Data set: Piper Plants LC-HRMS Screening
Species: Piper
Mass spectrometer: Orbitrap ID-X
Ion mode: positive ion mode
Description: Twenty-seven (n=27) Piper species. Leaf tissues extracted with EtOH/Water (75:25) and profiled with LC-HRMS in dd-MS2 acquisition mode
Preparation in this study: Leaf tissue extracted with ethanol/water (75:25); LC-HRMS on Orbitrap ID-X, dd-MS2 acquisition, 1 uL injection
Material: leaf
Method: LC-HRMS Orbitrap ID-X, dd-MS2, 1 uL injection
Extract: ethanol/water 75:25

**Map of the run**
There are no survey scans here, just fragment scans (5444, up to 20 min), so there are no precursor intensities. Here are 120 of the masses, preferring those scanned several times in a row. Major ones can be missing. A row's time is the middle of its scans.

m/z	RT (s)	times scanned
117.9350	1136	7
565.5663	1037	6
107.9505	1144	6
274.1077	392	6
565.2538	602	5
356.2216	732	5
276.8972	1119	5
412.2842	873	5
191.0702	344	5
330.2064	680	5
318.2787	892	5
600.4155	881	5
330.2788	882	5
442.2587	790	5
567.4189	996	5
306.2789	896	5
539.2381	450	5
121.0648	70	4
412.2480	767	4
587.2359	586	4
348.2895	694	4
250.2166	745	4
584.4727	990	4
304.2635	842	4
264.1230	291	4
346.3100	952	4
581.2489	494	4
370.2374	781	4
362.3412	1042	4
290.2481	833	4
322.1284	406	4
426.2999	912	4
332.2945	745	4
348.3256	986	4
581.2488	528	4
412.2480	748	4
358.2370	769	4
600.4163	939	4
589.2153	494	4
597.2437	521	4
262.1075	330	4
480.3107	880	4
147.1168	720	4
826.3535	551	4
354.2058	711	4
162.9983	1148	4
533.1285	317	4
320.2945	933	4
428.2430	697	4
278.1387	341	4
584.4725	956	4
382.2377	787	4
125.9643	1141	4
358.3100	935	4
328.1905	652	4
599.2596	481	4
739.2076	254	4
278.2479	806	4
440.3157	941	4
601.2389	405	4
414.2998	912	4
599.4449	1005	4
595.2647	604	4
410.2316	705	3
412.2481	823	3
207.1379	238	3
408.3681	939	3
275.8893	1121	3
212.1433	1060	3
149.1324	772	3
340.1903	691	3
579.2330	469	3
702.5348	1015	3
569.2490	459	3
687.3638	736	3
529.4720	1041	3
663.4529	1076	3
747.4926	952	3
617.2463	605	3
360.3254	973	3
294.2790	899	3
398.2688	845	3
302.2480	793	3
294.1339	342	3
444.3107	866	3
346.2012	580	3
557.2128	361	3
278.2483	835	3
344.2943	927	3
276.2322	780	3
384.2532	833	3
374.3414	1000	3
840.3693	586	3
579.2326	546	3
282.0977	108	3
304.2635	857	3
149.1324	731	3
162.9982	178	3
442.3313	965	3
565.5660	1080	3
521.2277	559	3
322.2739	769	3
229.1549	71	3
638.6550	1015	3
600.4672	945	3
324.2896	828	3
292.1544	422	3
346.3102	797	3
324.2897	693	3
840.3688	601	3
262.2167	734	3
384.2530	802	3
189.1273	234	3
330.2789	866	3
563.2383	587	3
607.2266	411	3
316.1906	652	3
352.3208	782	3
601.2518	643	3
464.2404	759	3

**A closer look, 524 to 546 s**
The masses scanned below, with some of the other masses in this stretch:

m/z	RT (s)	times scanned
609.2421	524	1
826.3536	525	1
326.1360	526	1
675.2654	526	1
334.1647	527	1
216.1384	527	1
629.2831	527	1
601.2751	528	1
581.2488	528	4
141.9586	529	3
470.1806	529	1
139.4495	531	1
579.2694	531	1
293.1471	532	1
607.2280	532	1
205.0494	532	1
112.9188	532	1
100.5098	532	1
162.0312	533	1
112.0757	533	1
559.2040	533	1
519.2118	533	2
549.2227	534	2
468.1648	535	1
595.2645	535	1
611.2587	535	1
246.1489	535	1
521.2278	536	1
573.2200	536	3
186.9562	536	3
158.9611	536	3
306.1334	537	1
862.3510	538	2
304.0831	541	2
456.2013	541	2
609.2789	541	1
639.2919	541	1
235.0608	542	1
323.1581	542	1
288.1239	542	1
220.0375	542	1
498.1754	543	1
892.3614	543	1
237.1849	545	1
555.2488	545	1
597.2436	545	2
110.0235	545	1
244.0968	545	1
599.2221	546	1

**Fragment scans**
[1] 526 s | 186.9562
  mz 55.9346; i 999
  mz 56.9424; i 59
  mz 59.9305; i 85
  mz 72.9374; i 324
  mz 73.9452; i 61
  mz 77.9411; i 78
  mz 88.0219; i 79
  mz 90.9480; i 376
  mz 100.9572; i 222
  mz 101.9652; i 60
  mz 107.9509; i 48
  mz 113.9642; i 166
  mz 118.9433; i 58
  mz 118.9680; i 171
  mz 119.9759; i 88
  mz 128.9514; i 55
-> Reads as inorganic or metal-containing ion. Estimated probability 0.80.

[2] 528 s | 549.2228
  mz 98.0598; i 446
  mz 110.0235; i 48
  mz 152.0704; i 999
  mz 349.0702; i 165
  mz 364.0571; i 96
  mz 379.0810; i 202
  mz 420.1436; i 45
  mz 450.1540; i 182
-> Fragments with one fitting formula: 152.0704 C8H10NO2+, 98.0598 C5H8NO+. Candidate ion formulas, none certain: C30H33N2O8+, score 0.37.

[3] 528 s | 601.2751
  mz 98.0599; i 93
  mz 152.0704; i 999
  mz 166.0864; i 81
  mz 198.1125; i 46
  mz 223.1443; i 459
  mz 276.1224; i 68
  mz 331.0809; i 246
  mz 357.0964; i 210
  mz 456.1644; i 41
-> Fragments with one fitting formula: 166.0864 C9H12NO2+, 152.0704 C8H10NO2+, 98.0599 C5H8NO+.

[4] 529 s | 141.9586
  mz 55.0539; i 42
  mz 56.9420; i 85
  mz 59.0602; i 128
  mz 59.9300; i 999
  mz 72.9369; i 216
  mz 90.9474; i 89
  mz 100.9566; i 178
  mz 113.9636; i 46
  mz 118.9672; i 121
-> Reads as inorganic or metal-containing ion. Estimated probability 0.80.

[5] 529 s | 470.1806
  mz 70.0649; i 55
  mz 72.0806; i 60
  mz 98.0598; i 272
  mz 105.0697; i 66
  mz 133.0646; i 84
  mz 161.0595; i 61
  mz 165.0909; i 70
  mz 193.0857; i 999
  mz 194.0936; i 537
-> Level 4: C25H28NO8+.
Peaks: m/z 194.0936 C11H14O3+•; m/z 193.0857 C11H13O3+; m/z 165.0909 C10H13O2+; m/z 161.0595 C10H9O2+; m/z 133.0646 C9H9O+; m/z 105.0697 C8H9+; m/z 98.0598 C5H8NO+; m/z 72.0806 C4H10N+; m/z 70.0649 C4H8N+

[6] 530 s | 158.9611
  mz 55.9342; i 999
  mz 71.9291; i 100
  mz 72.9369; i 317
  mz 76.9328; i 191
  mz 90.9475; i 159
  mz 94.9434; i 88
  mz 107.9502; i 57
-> Reads as inorganic or metal-containing ion. Estimated probability 0.80.

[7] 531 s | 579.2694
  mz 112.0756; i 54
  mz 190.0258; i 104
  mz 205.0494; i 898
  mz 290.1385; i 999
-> Composition C32H39N2O8+; not identified further. Estimated probability 0.99.
Peaks: m/z 290.1385 C16H20NO4+; m/z 205.0494 C11H9O4+; m/z 190.0258 C10H6O4+•; m/z 112.0756 C6H10NO+

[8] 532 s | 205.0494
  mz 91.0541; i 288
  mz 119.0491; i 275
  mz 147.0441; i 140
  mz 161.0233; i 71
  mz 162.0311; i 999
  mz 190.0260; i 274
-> Composition C11H9O4+; not identified further. Estimated probability 1.00.
Peaks: m/z 190.0260 C10H6O4+•; m/z 162.0311 C9H6O3+•; m/z 161.0233 C9H5O3+ (C2H4O lost); m/z 147.0441 C9H7O2+ (C2H2O2 lost); m/z 119.0491 C8H7O+ (C3H2O3 lost); m/z 91.0541 C7H7+

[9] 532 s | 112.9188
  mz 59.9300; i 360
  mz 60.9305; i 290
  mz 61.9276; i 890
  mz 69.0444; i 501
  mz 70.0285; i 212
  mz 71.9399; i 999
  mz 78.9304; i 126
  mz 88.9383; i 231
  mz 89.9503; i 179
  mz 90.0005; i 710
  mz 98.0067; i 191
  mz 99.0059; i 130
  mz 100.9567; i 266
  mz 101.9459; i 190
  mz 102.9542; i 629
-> Reads as inorganic or metal-containing ion. Estimated probability 0.65.

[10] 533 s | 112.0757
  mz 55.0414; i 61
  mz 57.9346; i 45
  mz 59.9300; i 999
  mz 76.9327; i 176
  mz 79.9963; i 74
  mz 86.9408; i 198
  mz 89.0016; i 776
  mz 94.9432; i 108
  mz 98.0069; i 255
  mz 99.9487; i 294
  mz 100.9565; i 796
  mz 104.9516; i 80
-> Composition C6H10NO+; not identified further. Much of the strong signal is not assigned to this ion.

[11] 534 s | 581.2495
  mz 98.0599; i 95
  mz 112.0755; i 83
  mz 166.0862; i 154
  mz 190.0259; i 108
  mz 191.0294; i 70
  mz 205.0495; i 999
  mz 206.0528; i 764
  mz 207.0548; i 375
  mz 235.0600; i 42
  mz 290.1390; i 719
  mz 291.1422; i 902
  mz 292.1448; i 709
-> [M+H]+ of C31H36N2O9; a weak lead is COc1cc2c(cc1C1C(C(=O)N3CCCC3)C(c3cc4c(c(OC)c3OC)OCO4)C1C(=O)N1CCCC1)OCO2 or something close to it. This scan alone may not settle the call. Estimated probability 0.50.
Candidates for C31H36N2O9 [M+H]+, with the chance of each: COc1cc2c(cc1C1C(C(=O)N3CCCC3)C(c3cc4c(c(OC)c3OC)OCO4)C1C(=O)N1CCCC1)OCO2 (0.21); none of these (0.79)
Peaks: m/z 292.1448 C20H20O2+•; m/z 291.1422 C13H23O7+; m/z 290.1390 C16H20NO4+; m/z 235.0600 C12H11O5+; m/z 205.0495 C11H9O4+; m/z 191.0294 C5H7N2O6+; m/z 190.0259 C10H6O4+•; m/z 166.0862 C9H12NO2+; m/z 112.0755 C6H10NO+; m/z 98.0599 C5H8NO+

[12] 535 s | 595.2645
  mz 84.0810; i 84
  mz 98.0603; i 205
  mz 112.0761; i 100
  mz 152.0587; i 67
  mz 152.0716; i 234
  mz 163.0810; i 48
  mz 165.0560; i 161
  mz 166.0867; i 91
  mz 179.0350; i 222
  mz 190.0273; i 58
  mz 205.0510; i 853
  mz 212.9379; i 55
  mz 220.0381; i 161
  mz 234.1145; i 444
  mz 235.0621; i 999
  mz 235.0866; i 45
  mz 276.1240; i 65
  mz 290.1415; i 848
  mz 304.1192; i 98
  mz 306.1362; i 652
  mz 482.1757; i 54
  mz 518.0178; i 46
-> Fragments with one fitting formula: 112.0761 C6H10NO+, 98.0603 C5H8NO+, 84.0810 C5H10N+.

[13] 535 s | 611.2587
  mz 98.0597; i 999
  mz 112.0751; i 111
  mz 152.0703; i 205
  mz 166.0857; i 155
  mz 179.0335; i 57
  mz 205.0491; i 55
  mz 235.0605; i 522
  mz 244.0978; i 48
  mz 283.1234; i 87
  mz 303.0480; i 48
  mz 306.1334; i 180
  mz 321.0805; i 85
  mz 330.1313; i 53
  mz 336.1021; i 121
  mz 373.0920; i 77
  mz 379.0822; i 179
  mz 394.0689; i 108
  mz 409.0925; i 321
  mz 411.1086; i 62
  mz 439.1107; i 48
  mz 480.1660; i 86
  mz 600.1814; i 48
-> Best ion formula, uncertain: C32H39N2O10+. Another ion of the same compound would help confirm this. Estimated probability 0.55.
Peaks: m/z 480.1660 C26H26NO8+; m/z 409.0925 C22H17O8+; m/z 394.0689 C21H14O8+•; m/z 373.0920 C19H17O8+; m/z 336.1021 C23H14NO2+; m/z 321.0805 C12H17O10+; m/z 306.1334 C16H20NO5+; m/z 283.1234 C20H15N2+; m/z 235.0605 C12H11O5+; m/z 205.0491 C11H9O4+; m/z 179.0335 C9H7O4+; m/z 166.0857 C9H12NO2+; m/z 152.0703 C8H10NO2+; m/z 112.0751 C6H10NO+; m/z 98.0597 C5H8NO+

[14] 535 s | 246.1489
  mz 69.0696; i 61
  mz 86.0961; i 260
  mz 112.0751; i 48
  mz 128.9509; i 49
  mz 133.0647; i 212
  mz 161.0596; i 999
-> [M+H]+ of C15H19NO2; best candidate, uncertain: 3-(4-methoxyphenyl)-1-piperidin-1-ylprop-2-en-1-one, COc1ccc(C=CC(=O)N2CCCCC2)cc1. Estimated probability 0.55.
Candidates for C15H19NO2 [M+H]+, with the chance of each: 3-(4-methoxyphenyl)-1-piperidin-1-ylprop-2-en-1-one, COc1ccc(C=CC(=O)N2CCCCC2)cc1 (0.55); none of these (0.45)
Peaks: m/z 161.0596 C10H9O2+ (C5H11N lost); m/z 133.0647 C9H9O+; m/z 112.0751 C6H10NO+; m/z 86.0961 C5H12N+; m/z 69.0696 C5H9+

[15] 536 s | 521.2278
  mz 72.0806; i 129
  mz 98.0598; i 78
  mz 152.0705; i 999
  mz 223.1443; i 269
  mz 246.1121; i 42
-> Fragments with one fitting formula: 152.0705 C8H10NO2+, 98.0598 C5H8NO+, 72.0806 C4H10N+.

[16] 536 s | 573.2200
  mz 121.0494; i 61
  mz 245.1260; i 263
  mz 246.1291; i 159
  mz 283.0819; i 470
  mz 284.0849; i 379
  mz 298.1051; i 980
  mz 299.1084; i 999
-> [2M+Na]+ of C15H17NO4; a weak lead is COc1cc2c(cc1C=CC(=O)N1CCCC1)OCO2 or something close to it. Another ion of the same compound would help confirm this. Estimated probability 0.51.
Peaks: m/z 299.1084 C12H20NaO7+; m/z 298.1051 C15H17NNaO4+; m/z 283.0819 C14H14NNaO4+•; m/z 245.1260 C12H18N2NaO2+; m/z 121.0494 C4H9O4+

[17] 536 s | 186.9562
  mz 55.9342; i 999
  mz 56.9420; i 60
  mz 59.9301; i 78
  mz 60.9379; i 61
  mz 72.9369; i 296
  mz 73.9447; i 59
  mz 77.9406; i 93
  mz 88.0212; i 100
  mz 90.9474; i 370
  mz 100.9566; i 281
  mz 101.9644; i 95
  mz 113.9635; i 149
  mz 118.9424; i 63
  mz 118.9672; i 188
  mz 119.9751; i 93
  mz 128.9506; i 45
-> Reads as inorganic or metal-containing ion. Estimated probability 0.80.

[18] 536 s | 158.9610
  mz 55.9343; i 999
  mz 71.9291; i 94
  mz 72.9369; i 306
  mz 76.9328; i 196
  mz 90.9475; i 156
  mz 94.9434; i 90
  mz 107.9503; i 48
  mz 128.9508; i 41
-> Reads as inorganic or metal-containing ion. Estimated probability 0.80.

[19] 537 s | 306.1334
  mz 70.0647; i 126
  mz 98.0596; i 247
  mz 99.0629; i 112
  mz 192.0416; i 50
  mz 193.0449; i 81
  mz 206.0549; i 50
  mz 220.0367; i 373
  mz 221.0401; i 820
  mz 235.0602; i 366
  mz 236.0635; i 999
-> Composition C16H20NO5+; not identified further. Much of the strong signal is not assigned to this ion.

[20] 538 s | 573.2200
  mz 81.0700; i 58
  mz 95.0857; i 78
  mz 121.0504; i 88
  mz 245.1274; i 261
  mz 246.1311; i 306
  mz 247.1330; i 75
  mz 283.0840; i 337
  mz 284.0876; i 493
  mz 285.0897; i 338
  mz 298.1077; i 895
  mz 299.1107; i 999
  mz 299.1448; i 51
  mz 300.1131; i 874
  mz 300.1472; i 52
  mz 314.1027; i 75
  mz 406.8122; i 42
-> [2M+Na]+ of C15H17NO4; a weak lead is COc1cc2c(cc1C=CC(=O)N1CCCC1)OCO2 or something close to it. Another ion of the same compound would help confirm this. Estimated probability 0.51.
Peaks: m/z 314.1027 C17H16NO5+; m/z 300.1131 C21H16O2+•; m/z 299.1107 C12H20NaO7+; m/z 298.1077 C17H16NO4+; m/z 285.0897 C20H13O2+; m/z 284.0876 C13H16O7+•; m/z 283.0840 C17H12N2NaO+; m/z 246.1311 C9H21NNaO5+; m/z 245.1274 C14H17N2O2+; m/z 95.0857 C7H11+; m/z 81.0700 C6H9+

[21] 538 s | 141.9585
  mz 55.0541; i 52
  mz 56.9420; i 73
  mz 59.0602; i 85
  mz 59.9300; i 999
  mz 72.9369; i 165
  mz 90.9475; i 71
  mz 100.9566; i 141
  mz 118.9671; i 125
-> Reads as inorganic or metal-containing ion. Estimated probability 0.80.

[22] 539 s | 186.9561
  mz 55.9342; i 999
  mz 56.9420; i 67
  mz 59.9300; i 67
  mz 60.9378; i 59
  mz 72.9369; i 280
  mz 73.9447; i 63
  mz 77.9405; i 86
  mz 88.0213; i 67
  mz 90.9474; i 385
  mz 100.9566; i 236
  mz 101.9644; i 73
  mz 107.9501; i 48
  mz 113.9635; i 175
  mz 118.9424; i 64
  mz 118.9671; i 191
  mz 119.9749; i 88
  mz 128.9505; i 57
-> Reads as inorganic or metal-containing ion. Estimated probability 0.80.

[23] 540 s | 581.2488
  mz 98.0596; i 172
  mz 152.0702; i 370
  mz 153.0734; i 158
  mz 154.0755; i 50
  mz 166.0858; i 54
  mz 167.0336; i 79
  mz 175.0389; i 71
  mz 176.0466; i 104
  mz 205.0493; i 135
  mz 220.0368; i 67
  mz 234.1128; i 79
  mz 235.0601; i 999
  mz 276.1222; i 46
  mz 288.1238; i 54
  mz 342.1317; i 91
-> Fragments with one fitting formula: 152.0702 C8H10NO2+, 98.0596 C5H8NO+.

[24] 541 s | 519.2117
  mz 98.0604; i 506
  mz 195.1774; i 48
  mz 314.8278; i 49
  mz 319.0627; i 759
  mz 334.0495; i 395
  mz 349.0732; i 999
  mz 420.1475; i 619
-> Best ion formula, uncertain: C29H31N2O7+. Another ion of the same compound would help confirm this.

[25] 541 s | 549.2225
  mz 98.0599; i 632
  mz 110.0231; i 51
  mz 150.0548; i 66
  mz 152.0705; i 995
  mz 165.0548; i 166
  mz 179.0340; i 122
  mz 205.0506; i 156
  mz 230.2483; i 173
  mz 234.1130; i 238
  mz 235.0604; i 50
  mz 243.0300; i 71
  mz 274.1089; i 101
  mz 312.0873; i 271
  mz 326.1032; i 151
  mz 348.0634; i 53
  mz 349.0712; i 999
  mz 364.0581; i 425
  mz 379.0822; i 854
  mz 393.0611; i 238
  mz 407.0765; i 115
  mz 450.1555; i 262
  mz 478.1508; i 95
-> Fragments with one fitting formula: 152.0705 C8H10NO2+, 110.0231 C5H4NO2+, 98.0599 C5H8NO+.

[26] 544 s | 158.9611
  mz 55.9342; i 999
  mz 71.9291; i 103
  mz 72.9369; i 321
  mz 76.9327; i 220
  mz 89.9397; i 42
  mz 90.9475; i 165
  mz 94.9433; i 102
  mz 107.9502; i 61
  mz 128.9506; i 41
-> Reads as inorganic or metal-containing ion. Estimated probability 0.80.

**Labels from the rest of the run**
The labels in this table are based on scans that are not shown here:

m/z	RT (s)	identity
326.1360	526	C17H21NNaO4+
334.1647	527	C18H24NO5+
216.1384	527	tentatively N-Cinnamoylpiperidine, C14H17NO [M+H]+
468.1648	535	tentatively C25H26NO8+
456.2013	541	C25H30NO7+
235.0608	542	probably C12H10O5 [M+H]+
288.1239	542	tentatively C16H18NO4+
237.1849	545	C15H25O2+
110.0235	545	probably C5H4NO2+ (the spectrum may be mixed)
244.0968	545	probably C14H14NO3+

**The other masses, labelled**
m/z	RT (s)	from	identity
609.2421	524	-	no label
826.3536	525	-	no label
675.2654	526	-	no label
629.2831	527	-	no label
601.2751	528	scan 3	no label
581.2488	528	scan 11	tentatively COc1cc2c(cc1C1C(C(=O)N3CCCC3)C(c3cc4c(c(OC)c3OC)OCO4)C1C(=O)N1CCCC1)OCO2 or an isomer, C31H36N2O9 [M+H]+
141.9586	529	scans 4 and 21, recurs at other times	probably an inorganic or metal-containing ion (perhaps background, or a peak's tail)
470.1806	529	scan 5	C25H28NO8+
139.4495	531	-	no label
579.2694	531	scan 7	C32H39N2O8+
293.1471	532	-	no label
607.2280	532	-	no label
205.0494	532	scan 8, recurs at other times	C11H9O4+ (perhaps background, or a peak's tail)
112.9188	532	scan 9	probably an inorganic or metal-containing ion
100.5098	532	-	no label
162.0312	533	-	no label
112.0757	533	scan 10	probably C6H10NO+ (the spectrum may be mixed)
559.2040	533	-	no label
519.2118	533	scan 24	tentatively C29H31N2O7+
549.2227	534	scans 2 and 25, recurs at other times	no label (perhaps background, or a peak's tail)
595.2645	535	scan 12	no label
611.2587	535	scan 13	tentatively C32H39N2O10+
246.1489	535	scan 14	tentatively 3-(4-methoxyphenyl)-1-piperidin-1-ylprop-2-en-1-one, C15H19NO2 [M+H]+
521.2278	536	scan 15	no label
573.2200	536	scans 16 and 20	tentatively COc1cc2c(cc1C=CC(=O)N1CCCC1)OCO2 or an isomer, C15H17NO4 [2M+Na]+
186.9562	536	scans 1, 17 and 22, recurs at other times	probably an inorganic or metal-containing ion (perhaps background, or a peak's tail)
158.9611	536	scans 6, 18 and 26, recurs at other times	probably an inorganic or metal-containing ion (perhaps background, or a peak's tail)
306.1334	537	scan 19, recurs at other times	probably C16H20NO5+ (the spectrum may be mixed) (perhaps background, or a peak's tail)
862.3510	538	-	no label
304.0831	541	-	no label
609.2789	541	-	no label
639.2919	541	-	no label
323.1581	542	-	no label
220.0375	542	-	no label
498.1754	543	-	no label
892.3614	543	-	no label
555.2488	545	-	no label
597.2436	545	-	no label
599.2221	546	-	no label